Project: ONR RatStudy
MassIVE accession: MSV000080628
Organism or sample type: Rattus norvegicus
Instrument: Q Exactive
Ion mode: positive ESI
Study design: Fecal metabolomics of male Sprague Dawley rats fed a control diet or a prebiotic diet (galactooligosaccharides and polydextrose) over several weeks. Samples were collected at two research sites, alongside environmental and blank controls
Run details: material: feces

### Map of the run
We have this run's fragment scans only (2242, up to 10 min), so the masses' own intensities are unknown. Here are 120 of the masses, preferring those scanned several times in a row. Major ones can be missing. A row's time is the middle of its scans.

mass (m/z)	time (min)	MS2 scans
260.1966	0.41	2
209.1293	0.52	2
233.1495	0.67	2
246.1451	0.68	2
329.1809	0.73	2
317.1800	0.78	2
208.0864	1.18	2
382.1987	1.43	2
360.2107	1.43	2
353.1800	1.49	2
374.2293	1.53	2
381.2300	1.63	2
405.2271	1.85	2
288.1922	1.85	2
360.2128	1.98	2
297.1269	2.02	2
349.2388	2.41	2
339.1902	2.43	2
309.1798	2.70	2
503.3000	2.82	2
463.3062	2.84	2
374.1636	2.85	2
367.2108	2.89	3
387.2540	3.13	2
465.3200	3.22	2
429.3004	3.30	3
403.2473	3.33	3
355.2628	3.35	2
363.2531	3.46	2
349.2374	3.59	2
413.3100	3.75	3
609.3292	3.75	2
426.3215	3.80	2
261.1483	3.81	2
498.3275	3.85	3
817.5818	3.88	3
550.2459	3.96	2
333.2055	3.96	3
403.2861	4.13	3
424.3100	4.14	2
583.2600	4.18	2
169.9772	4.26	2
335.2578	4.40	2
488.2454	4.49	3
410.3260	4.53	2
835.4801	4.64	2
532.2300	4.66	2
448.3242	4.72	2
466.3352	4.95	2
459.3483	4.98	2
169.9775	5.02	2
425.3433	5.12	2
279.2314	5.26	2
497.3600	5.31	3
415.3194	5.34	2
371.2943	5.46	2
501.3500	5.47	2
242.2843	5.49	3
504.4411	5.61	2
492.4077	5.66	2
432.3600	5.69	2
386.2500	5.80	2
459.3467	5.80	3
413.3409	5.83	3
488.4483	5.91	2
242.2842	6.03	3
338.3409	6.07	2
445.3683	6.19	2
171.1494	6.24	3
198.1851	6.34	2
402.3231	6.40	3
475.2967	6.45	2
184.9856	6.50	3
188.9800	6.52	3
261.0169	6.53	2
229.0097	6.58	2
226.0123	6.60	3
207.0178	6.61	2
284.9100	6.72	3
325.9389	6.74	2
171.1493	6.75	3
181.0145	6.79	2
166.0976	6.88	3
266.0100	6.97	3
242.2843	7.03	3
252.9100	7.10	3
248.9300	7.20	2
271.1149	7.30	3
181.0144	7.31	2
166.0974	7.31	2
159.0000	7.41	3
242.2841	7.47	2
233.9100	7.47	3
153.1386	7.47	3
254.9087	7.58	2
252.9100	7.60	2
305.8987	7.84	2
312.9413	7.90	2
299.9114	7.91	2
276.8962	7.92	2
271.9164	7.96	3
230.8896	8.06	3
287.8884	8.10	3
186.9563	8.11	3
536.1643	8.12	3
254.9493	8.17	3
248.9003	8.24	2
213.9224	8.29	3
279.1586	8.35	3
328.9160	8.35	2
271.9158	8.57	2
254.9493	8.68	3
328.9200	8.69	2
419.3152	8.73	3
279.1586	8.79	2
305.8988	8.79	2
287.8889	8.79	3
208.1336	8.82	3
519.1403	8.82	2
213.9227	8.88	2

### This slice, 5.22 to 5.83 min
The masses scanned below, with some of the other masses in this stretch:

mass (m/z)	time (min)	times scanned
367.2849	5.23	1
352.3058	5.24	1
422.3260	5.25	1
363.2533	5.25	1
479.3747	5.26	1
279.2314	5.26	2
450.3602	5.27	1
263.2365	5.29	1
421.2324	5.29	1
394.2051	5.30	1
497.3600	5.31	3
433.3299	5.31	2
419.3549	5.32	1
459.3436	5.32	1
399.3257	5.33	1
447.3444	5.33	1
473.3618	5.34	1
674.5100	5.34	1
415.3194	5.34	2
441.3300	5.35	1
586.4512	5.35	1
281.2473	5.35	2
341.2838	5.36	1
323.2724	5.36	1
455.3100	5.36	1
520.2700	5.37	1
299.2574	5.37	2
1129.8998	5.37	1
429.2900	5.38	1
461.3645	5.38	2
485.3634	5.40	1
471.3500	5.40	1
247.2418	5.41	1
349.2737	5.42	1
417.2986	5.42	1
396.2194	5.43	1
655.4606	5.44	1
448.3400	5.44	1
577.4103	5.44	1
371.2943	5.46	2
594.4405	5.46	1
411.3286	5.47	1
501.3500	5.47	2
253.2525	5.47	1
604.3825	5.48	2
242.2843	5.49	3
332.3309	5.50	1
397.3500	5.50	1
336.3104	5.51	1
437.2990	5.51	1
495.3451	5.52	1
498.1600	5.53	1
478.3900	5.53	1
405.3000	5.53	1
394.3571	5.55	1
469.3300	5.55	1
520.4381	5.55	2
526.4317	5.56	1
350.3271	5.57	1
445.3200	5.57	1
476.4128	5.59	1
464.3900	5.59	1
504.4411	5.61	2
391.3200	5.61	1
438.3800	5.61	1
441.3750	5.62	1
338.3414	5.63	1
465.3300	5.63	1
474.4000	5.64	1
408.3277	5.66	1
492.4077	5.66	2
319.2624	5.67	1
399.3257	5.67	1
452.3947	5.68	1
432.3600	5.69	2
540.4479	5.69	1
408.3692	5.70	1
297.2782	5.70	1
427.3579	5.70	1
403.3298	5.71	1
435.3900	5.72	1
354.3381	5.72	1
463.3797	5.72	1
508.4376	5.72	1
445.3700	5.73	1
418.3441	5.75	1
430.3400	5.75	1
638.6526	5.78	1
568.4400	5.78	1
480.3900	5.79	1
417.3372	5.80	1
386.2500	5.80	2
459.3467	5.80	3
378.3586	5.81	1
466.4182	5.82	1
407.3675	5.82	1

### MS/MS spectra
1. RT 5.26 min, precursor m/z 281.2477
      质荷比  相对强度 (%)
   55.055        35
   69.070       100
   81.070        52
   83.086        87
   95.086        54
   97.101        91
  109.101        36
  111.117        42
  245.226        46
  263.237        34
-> Composition C18H33O2+; not identified further. Confidence 1.00. Class: Fatty Acyls.
Fragment ions: 263.237 C18H31O+ (H2O lost) | 245.226 C18H29+ (2 H2O lost) | 111.117 C8H15+ | 109.101 C8H13+ | 97.101 C7H13+ | 95.086 C7H11+ | 83.086 C6H11+ | 81.070 C6H9+ | 69.070 C5H9+ | 55.055 C4H7+

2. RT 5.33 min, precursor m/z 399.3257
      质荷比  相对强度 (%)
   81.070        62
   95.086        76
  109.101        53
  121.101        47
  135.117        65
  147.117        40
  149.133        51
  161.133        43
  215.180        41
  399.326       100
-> Level 3: related to the [M+H-2H2O]+ ion of ChenoDeoxyCholic acid, CC(CCC(=O)O)C1CCC2C3C(O)CC4CC(O)CCC4(C)C3CCC12C, with +C3H6 (+42.0470 Da). That gives C27H43O2+. The scaffold is a hypothesis.
Fragment ions: 399.326 C27H43O2+ (precursor) | 215.180 C16H23+ | 161.133 C12H17+ | 149.133 C11H17+ | 147.117 C11H15+ | 135.117 C10H15+ | 109.101 C8H13+ | 95.086 C7H11+ | 81.070 C6H9+

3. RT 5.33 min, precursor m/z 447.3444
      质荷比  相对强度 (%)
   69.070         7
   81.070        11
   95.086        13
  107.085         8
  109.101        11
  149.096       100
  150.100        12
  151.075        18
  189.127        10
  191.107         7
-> Low-mass fragments fit 109.101 C8H13+, 107.085 C8H11+, 95.086 C7H11+, 81.070 C6H9+, 69.070 C5H9+. Tentative formulas, best first: C28H47O4+, score 0.26; C23H47N2O6+, score 0.09.

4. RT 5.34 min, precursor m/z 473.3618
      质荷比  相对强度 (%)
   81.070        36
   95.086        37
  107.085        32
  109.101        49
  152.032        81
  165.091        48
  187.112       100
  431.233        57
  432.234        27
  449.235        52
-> Composition C30H49O4+; not identified further. Confidence 0.98.
Fragment ions: 187.112 C13H15O+ | 165.091 C10H13O2+ | 109.101 C8H13+ | 107.085 C8H11+ | 95.086 C7H11+ | 81.070 C6H9+

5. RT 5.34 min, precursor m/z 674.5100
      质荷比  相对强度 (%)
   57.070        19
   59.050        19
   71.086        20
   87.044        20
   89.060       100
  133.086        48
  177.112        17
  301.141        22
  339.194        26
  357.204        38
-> Likely formula C33H68O12 ([M+NH4]+, ion C33H72NO12+). A better scan would help confirm this. Confidence 0.78.
Possible structures for C33H68O12 [M+NH4]+ (probability): CCCCCCCCCCCOCCOCCOCCOCCOCCOCCOCCOCCOCCOCCOCCO, p=0.46 | none of these, p=0.54
Fragment ions: 357.204 C22H29O4+ | 339.194 C22H27O3+ | 177.112 C8H17O4+ | 133.086 C6H13O3+ | 89.060 C4H9O2+ | 87.044 C4H7O2+ | 71.086 C5H11+ | 59.050 C3H7O+ | 57.070 C4H9+

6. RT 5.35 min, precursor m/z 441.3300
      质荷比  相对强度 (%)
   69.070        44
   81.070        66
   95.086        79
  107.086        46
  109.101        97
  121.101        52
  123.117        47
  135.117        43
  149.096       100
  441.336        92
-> Low-mass fragments fit 135.117 C10H15+, 123.117 C9H15+, 109.101 C8H13+, 107.086 C8H11+, 95.086 C7H11+, 81.070 C6H9+, 69.070 C5H9+. Tentative formulas, best first: C24H45N2O5+, score 0.12.

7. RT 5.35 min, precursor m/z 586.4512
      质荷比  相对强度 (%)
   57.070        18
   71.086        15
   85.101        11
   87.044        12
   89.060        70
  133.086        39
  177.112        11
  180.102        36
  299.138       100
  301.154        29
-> Best ion formula, uncertain: C29H64NO10+. Confidence 0.78.
Fragment ions: 180.102 C10H14NO2+ | 177.112 C8H17O4+ | 133.086 C6H13O3+ | 89.060 C4H9O2+ | 87.044 C4H7O2+ | 85.101 C6H13+ | 71.086 C5H11+ | 57.070 C4H9+

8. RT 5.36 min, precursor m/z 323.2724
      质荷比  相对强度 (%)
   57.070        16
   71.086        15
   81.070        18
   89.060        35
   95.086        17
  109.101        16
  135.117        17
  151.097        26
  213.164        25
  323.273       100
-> Best ion formula, uncertain: C24H35+. Another ion of the same compound would help confirm this. Confidence 0.50.
Fragment ions: 323.273 C24H35+ (precursor) | 213.164 C16H21+ | 135.117 C10H15+ | 109.101 C8H13+ | 95.086 C7H11+ | 81.070 C6H9+ | 71.086 C5H11+ | 57.070 C4H9+

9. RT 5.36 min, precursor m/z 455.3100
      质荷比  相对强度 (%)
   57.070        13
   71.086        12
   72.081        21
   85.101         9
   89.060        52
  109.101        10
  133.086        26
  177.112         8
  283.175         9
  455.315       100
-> Low-mass fragments fit 109.101 C8H13+, 89.060 C4H9O2+, 85.101 C6H13+, 72.081 C4H10N+, 71.086 C5H11+, 57.070 C4H9+. Tentative formulas, best first: C24H43N2O6+, score 0.10.

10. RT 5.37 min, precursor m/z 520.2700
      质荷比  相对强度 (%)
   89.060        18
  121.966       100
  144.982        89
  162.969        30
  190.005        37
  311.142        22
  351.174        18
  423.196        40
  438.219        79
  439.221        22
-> Low-mass fragments fit 89.060 C4H9O2+.

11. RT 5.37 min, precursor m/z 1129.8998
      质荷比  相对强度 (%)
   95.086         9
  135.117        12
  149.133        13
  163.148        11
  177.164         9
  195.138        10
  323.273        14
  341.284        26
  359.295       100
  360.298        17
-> Low-mass fragments fit 163.148 C12H19+, 149.133 C11H17+, 135.117 C10H15+, 95.086 C7H11+.

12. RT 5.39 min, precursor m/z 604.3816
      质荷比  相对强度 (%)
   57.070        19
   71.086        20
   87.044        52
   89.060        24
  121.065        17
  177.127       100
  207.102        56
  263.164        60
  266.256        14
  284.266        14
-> [M+NH4]+ of C34H50O8; probably Cc1cc(CCC(=O)OCCOCCOCCOC(=O)CCc2cc(C)c(O)c(C(C)(C)C)c2)cc(C(C)(C)C)c1O or a near isomer. Confidence 0.75.
Possible structures for C34H50O8 [M+NH4]+ (probability): Cc1cc(CCC(=O)OCCOCCOCCOC(=O)CCc2cc(C)c(O)c(C(C)(C)C)c2)cc(C(C)(C)C)c1O, p=0.25 | Cc1cc(O)c(C(C)(C)C)cc1CCC(=O)OCCOCCOCCOC(=O)CCc1cc(C(C)(C)C)c(O)cc1C, p=0.08 | CCCCc1cc(CCC(=O)OCCOCCOCCOC(=O)CCc2cc(C)c(O)c(CCCC)c2)cc(C)c1O, p=0.04 | Cc1cc(CCC(=O)OCCOCCOCCOC(=O)CCc2cc(C)c(O)c(CC(C)C)c2)cc(CC(C)C)c1O, p=0.04 | Cc1c(CCC(=O)OCCOCCOCCOC(=O)CCc2ccc(O)c(C(C)(C)C)c2C)ccc(O)c1C(C)(C)C, p=0.03 | none of these, p=0.56
Fragment ions: 263.164 C16H23O3+ | 207.102 C12H15O3+ | 177.127 C12H17O+ | 121.065 C8H9O+ | 87.044 C4H7O2+ | 71.086 C5H11+ | 57.070 C4H9+

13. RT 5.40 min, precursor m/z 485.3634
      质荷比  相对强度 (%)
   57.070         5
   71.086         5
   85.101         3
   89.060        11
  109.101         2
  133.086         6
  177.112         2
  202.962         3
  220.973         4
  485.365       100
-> Best ion formula, uncertain: C31H49O4+. A better scan would help confirm this. Confidence 0.79.
Fragment ions: 485.365 C31H49O4+ (precursor) | 109.101 C8H13+ | 85.101 C6H13+ | 71.086 C5H11+ | 57.070 C4H9+

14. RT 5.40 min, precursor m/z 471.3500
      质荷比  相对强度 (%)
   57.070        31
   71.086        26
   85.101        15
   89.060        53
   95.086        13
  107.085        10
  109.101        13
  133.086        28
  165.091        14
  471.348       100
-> Composition C30H47O4+; not identified further. Confidence 1.00.
Possible structures for C30H46O4 [M+H]+ (probability): enoxolone, CC1(C(=O)O)CCC2(C)CCC3(C)C(=CC(=O)C4C5(C)CCC(O)C(C)(C)C5CCC43C)C2C1, p=0.11 | Koetjapic acid, C=C(C)C1CCC2(C)C(CC=C3C4CC(C)(C(=O)O)CCC4(C)CCC32C)C1(C)CCC(=O)O, p=0.09 | C=C(C)C1CCC2(C(=O)O)CCC3(C)C(CCC4C(C)(CCC(=O)O)C(C(=C)C)CCC43C)C12, p=0.06 | none of these, p=0.74
Fragment ions: 471.348 C30H47O4+ (precursor) | 165.091 C10H13O2+ | 109.101 C8H13+ | 107.085 C8H11+ | 95.086 C7H11+ | 85.101 C6H13+ | 71.086 C5H11+ | 57.070 C4H9+

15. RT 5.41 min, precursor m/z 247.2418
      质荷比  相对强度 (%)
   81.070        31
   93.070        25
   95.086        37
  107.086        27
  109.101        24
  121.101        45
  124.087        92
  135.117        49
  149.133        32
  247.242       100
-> Composition C18H31+; not identified further. Confidence 1.00.
Fragment ions: 247.242 C18H31+ (precursor) | 149.133 C11H17+ (C7H14 lost) | 135.117 C10H15+ | 109.101 C8H13+ | 107.086 C8H11+ | 95.086 C7H11+ | 93.070 C7H9+ | 81.070 C6H9+

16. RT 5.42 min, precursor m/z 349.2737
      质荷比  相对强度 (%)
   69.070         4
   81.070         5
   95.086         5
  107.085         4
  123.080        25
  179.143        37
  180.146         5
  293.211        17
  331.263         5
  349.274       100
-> Composition C22H37O3+; not identified further. Confidence 0.99.
Fragment ions: 349.274 C22H37O3+ (precursor) | 331.263 C22H35O2+ (H2O lost) | 293.211 C18H29O3+ (C4H8 lost) | 179.143 C12H19O+ | 123.080 C8H11O+ | 107.085 C8H11+ | 95.086 C7H11+ | 81.070 C6H9+ | 69.070 C5H9+

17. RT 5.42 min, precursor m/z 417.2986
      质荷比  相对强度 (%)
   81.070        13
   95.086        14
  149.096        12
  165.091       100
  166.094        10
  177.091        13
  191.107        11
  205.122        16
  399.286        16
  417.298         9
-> Likely formula C26H40O4 ([M+H]+, ion C26H41O4+). Confidence 0.85.
Possible structures for C26H40O4 [M+H]+ (probability): CC(=CCCCCC(C)C(=O)O)CCCC1(C)CCc2c(C)c(O)c(C)c(C)c2O1, p=0.08 | CC(=CCCC(C)CCCC1(C)CCc2c(C)c(O)c(C)c(C)c2O1)CCC(=O)O (in silico), p=0.05 | none of these, p=0.87
Fragment ions: 417.298 C26H41O4+ (precursor) | 205.122 C13H17O2+ | 191.107 C12H15O2+ | 177.091 C11H13O2+ | 165.091 C10H13O2+ | 149.096 C10H13O+ | 95.086 C7H11+ | 81.070 C6H9+

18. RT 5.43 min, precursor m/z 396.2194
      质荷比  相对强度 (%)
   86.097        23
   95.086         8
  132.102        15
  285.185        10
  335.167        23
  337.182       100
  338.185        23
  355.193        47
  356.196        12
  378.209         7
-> Best ion formula, uncertain: C21H34NO4S+. A better scan would help confirm this. Confidence 0.77.
Fragment ions: 378.209 C21H32NO3S+ (H2O lost) | 355.193 C19H31O4S+ (C2H3N lost) | 337.182 C19H29O3S+ (C2H5NO lost) | 335.167 C19H27O3S+ (C2H7NO lost) | 285.185 C19H25O2+ | 132.102 C6H14NO2+ | 95.086 C7H11+ | 86.097 C5H12N+

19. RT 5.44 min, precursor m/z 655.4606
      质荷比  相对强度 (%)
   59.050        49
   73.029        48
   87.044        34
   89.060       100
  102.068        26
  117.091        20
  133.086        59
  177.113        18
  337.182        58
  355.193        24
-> Low-mass fragments fit 89.060 C4H9O2+, 87.044 C4H7O2+, 73.029 C3H5O2+, 59.050 C3H7O+.

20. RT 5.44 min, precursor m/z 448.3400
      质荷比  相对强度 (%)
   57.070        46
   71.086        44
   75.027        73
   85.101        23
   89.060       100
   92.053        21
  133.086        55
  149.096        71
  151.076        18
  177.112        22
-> Best ion formula, uncertain: C27H46NO4+. A better scan would help confirm this. Confidence 0.65.
Possible structures for C27H42O4 [M+NH4]+ (probability): 3beta-hydroxycholest-5-en-7-one-26-oate, CC(CCCC(C)C1CCC2C3C(=O)C=C4CC(O)CCC4(C)C3CCC12C)C(=O)O, p=0.11 | none of these, p=0.89
Fragment ions: 151.076 C9H11O2+ | 149.096 C10H13O+ | 85.101 C6H13+ | 71.086 C5H11+ | 57.070 C4H9+

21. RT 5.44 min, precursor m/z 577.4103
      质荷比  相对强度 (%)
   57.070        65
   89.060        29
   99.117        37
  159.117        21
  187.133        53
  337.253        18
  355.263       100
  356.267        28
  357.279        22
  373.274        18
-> Best ion formula, uncertain: C34H57O7+. Confidence 0.56.
Fragment ions: 373.274 C24H37O3+ | 357.279 C24H37O2+ | 355.263 C24H35O2+ | 187.133 C10H19O3+ | 159.117 C12H15+ | 99.117 C7H15+ | 57.070 C4H9+

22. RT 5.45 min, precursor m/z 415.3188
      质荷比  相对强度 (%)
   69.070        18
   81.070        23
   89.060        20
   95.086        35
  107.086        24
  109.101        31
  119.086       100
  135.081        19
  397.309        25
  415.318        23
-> Best ion formula, uncertain: C27H43O3+. Confidence 0.77.
Fragment ions: 415.318 C27H43O3+ (precursor) | 397.309 C27H41O2+ (H2O lost) | 135.081 C9H11O+ | 119.086 C9H11+ | 109.101 C8H13+ | 107.086 C8H11+ | 95.086 C7H11+ | 81.070 C6H9+ | 69.070 C5H9+

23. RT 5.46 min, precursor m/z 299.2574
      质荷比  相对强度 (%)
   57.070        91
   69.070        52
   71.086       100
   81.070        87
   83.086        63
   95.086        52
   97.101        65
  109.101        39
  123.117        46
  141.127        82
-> Composition C18H35O3+; not identified further. Confidence 1.00.
Fragment ions: 141.127 C9H17O+ | 123.117 C9H15+ | 109.101 C8H13+ | 97.101 C7H13+ | 95.086 C7H11+ | 83.086 C6H11+ | 81.070 C6H9+ | 71.086 C5H11+ | 69.070 C5H9+ | 57.070 C4H9+

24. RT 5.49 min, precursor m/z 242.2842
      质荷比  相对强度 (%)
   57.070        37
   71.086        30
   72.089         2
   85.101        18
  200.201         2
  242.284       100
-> Composition C16H36N+; not identified further. Confidence 1.00. Class: Organonitrogen compounds.
Fragment ions: 242.284 C16H36N+ (precursor) | 85.101 C6H13+ | 71.086 C5H11+ | 57.070 C4H9+

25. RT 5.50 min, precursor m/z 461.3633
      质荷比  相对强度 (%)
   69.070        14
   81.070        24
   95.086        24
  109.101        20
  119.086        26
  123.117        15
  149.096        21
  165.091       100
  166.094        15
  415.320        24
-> Composition C29H49O4+; not identified further. Confidence 1.00.
Fragment ions: 415.320 C27H43O3+ (C2H6O lost) | 165.091 C10H13O2+ | 149.096 C10H13O+ | 123.117 C9H15+ | 119.086 C9H11+ | 109.101 C8H13+ | 95.086 C7H11+ | 81.070 C6H9+ | 69.070 C5H9+

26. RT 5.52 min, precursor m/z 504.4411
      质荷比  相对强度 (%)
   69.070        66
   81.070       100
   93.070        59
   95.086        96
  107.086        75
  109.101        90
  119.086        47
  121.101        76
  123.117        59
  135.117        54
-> Composition C32H58NO3+; not identified further. Confidence 0.95.
Fragment ions: 135.117 C10H15+ | 123.117 C9H15+ | 119.086 C9H11+ | 109.101 C8H13+ | 107.086 C8H11+ | 95.086 C7H11+ | 93.070 C7H9+ | 81.070 C6H9+ | 69.070 C5H9+

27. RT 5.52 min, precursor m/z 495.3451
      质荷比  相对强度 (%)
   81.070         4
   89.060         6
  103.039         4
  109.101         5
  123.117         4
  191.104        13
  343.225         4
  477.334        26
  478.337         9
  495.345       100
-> Likely formula C30H48O4 ([M+Na]+, ion C30H48NaO4+). Confidence 0.98. Class: Prenol lipids.
Fragment ions: 495.345 C30H48NaO4+ (precursor) | 477.334 C30H46NaO3+ (H2O lost) | 191.104 C10H16NaO2+ | 123.117 C9H15+ | 109.101 C8H13+ | 103.039 C4H7O3+ | 81.070 C6H9+

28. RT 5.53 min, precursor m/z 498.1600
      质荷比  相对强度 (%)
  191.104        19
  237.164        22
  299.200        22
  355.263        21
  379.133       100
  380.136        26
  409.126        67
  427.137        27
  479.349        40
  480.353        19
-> No annotation.

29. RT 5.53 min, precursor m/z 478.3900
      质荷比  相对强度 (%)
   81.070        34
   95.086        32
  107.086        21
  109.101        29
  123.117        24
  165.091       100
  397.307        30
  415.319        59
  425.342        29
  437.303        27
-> Likely formula C29H48O4 ([M+NH4]+, ion C29H52NO4+). Confidence 0.94.
Possible structures for C29H48O4 [M+NH4]+ (probability): 13'-carboxy-alpha-tocopherol, Cc1c(C)c2c(c(C)c1O)CCC(C)(CCCC(C)CCCC(C)CCCC(C)C(=O)O)O2, p=0.48 | none of these, p=0.52
Fragment ions: 425.342 C29H45O2+ (2 H2O + NH3 lost) | 415.319 C27H43O3+ | 165.091 C10H13O2+ | 123.117 C9H15+ | 109.101 C8H13+ | 107.086 C8H11+ | 95.086 C7H11+ | 81.070 C6H9+

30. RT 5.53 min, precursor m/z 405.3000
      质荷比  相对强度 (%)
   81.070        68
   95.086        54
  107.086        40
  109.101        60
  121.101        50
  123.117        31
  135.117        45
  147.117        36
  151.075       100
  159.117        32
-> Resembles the [M+H-H2O]+ spectrum of Obeticholic acid (CCC1C(O)C2C3CCC(C(C)CCC(=O)O)C3(C)CCC2C2(C)CCC(O)CC12, m/z 403.3207); the precursor differs by +O -CH2. That gives C25H41O4+. The formula is firmer than the structure.
Fragment ions: 159.117 C12H15+ | 151.075 C9H11O2+ | 147.117 C11H15+ | 135.117 C10H15+ | 123.117 C9H15+ | 109.101 C8H13+ | 107.086 C8H11+ | 95.086 C7H11+ | 81.070 C6H9+

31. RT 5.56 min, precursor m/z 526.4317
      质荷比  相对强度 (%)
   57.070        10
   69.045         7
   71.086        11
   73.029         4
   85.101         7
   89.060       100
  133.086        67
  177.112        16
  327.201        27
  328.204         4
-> Likely formula C27H56O8 ([M+NH4]+, ion C27H60NO8+). Confidence 0.96.
Possible structures for C27H56O8 [M+NH4]+ (probability): CCCCCCCCCCCCCOCCOCCOCCOCCOCCOCCOCCO, p=0.19 | CCCCCCCCCCCC(C)OCCOCCOCCOCCOCCOCCOCCO (in silico), p=0.10 | none of these, p=0.71
Fragment ions: 327.201 C14H31O8+ | 85.101 C6H13+ | 73.029 C3H5O2+ | 71.086 C5H11+ | 57.070 C4H9+

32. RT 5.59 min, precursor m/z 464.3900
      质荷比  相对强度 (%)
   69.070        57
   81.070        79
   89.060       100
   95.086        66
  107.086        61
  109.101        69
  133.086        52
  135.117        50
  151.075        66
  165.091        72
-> Low-mass fragments fit 135.117 C10H15+, 109.101 C8H13+, 107.086 C8H11+, 95.086 C7H11+, 89.060 C4H9O2+, 81.070 C6H9+, 69.070 C5H9+.

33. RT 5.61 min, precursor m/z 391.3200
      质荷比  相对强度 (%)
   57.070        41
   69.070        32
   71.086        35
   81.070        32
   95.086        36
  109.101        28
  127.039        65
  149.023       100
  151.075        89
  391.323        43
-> Best ion formula, uncertain: C25H43O3+. Confidence 0.69.
Fragment ions: 391.323 C25H43O3+ (precursor) | 151.075 C9H11O2+ | 127.039 C6H7O3+ | 109.101 C8H13+ | 95.086 C7H11+ | 81.070 C6H9+ | 71.086 C5H11+ | 69.070 C5H9+ | 57.070 C4H9+

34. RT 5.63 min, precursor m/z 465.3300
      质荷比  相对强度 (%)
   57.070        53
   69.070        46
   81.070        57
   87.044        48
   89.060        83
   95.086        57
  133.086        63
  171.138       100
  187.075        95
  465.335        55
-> Low-mass fragments fit 95.086 C7H11+, 89.060 C4H9O2+, 87.044 C4H7O2+, 81.070 C6H9+, 69.070 C5H9+, 57.070 C4H9+.

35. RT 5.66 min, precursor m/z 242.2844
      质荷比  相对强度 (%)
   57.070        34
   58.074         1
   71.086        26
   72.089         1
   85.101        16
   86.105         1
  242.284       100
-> Composition C16H36N+; not identified further. Confidence 1.00.
Fragment ions: 242.284 C16H36N+ (precursor) | 85.101 C6H13+ | 71.086 C5H11+ | 57.070 C4H9+

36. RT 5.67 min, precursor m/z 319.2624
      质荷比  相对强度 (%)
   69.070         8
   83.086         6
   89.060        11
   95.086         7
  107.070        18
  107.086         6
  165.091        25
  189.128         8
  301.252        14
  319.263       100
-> Composition C21H35O2+; not identified further. Confidence 0.95.
Fragment ions: 319.263 C21H35O2+ (precursor) | 301.252 C21H33O+ (H2O lost) | 189.128 C13H17O+ | 165.091 C10H13O2+ | 107.086 C8H11+ | 95.086 C7H11+ | 83.086 C6H11+ | 69.070 C5H9+

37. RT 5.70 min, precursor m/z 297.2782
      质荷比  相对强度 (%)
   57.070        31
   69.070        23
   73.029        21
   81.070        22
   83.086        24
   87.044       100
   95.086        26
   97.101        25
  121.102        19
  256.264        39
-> Composition C19H37O2+; not identified further. Confidence 0.93.
Fragment ions: 97.101 C7H13+ | 95.086 C7H11+ | 87.044 C4H7O2+ | 83.086 C6H11+ | 81.070 C6H9+ | 73.029 C3H5O2+ | 69.070 C5H9+ | 57.070 C4H9+

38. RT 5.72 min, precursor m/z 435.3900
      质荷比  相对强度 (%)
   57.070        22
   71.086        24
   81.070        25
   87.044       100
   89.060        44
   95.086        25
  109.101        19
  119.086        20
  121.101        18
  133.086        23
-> Low-mass fragments fit 119.086 C9H11+, 109.101 C8H13+, 95.086 C7H11+, 89.060 C4H9O2+, 87.044 C4H7O2+, 81.070 C6H9+, 71.086 C5H11+, 57.070 C4H9+.

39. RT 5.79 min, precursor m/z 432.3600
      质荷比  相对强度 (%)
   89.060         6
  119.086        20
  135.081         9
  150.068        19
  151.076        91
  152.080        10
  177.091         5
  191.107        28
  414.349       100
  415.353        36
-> Losses from the precursor: H2O to 414.349. Low-mass fragments fit 119.086 C9H11+, 89.060 C4H9O2+.

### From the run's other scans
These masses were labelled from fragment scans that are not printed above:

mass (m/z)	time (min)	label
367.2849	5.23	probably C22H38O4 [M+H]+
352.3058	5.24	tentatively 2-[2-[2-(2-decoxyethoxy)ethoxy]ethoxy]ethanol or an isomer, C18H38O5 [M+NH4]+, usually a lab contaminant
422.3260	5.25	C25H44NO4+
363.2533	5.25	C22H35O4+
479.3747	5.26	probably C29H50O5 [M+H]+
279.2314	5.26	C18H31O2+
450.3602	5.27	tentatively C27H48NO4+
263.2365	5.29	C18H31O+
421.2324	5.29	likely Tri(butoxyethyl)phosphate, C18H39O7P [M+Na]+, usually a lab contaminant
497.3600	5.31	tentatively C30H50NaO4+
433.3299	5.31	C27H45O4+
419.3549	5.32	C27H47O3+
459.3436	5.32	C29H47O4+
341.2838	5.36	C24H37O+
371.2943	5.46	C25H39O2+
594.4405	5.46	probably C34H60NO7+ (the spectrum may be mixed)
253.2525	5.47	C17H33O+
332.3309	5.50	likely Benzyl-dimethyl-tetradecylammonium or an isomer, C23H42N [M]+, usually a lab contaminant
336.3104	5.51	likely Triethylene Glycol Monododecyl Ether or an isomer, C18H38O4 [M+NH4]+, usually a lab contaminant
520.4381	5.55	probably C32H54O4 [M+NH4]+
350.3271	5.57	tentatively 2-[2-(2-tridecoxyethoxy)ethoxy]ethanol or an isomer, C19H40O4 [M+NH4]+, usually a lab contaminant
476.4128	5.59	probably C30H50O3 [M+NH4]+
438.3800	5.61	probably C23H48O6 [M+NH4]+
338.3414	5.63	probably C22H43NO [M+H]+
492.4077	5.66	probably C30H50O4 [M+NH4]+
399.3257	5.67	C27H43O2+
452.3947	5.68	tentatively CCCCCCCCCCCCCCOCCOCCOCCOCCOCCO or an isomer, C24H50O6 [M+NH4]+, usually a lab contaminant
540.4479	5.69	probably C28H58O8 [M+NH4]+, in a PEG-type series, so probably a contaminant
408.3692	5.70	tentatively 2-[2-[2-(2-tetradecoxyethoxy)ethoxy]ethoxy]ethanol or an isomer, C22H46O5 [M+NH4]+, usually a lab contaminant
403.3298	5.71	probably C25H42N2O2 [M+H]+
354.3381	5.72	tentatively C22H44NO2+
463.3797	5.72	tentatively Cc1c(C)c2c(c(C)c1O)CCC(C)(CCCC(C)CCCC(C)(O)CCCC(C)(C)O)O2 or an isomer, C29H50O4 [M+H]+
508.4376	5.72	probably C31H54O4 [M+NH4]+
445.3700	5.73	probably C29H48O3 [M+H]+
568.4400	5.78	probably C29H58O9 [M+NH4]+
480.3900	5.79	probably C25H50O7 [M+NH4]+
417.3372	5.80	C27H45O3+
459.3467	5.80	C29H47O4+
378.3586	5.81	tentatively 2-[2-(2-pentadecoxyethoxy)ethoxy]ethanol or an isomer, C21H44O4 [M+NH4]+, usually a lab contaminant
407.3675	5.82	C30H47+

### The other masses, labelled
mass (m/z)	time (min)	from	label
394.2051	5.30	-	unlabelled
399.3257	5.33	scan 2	C27H43O2+
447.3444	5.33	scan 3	unlabelled
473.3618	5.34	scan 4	C30H49O4+
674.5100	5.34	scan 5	probably C33H68O12 [M+NH4]+
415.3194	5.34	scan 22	tentatively C27H43O3+
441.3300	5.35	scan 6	unlabelled
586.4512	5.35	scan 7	tentatively C29H64NO10+
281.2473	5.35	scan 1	C18H33O2+
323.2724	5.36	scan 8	tentatively C24H35+
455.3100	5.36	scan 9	unlabelled
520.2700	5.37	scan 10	unlabelled
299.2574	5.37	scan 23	C18H35O3+
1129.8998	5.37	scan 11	unlabelled
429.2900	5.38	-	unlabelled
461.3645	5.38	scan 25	C29H49O4+
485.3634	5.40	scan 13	tentatively C31H49O4+
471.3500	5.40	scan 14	C30H47O4+
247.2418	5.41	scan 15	C18H31+
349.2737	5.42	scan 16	C22H37O3+
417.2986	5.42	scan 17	probably C26H40O4 [M+H]+
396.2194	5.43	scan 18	tentatively C21H34NO4S+
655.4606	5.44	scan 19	unlabelled
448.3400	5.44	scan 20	tentatively C27H46NO4+
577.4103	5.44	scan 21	tentatively C34H57O7+
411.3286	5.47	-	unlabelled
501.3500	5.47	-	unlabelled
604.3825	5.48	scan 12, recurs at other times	likely Cc1cc(CCC(=O)OCCOCCOCCOC(=O)CCc2cc(C)c(O)c(C(C)(C)C)c2)cc(C(C)(C)C)c1O or an isomer, C34H50O8 [M+NH4]+, usually a lab contaminant (perhaps background, or a peak's tail)
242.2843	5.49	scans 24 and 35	C16H36N+
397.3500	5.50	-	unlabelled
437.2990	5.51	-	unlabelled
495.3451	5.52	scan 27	probably C30H48O4 [M+Na]+
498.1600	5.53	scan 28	unlabelled
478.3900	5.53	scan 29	probably C29H48O4 [M+NH4]+
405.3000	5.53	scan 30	C25H41O4+
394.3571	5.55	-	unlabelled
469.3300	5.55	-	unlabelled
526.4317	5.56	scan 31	probably C27H56O8 [M+NH4]+
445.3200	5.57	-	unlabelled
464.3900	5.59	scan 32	unlabelled
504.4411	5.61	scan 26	C32H58NO3+
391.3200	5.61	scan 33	tentatively C25H43O3+
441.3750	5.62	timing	probably [M+H-H2O]+ of the molecule that gives 476.4128 (C30H50O3)
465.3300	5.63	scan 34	unlabelled
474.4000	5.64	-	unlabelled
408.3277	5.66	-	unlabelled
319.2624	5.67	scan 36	C21H35O2+
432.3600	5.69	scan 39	unlabelled
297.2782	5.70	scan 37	C19H37O2+
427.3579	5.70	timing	probably [M+H-2H2O]+ of the molecule that gives 463.3797 (C29H50O4)
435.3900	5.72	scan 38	unlabelled
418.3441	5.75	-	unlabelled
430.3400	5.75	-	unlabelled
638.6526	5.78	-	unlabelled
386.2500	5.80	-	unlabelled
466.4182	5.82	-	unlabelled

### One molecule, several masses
- At 5.59 min, 2 masses probably come from one molecule, C30H50O3: 476.4128 [M+NH4]+ and 441.3750 [M+H-H2O]+.
- At 5.72 min, 2 masses probably come from one molecule, tentatively Cc1c(C)c2c(c(C)c1O)CCC(C)(CCCC(C)CCCC(C)(O)CCCC(C)(C)O)O2 or an isomer (C29H50O4): 463.3797 [M+H]+ and 427.3579 [M+H-2H2O]+.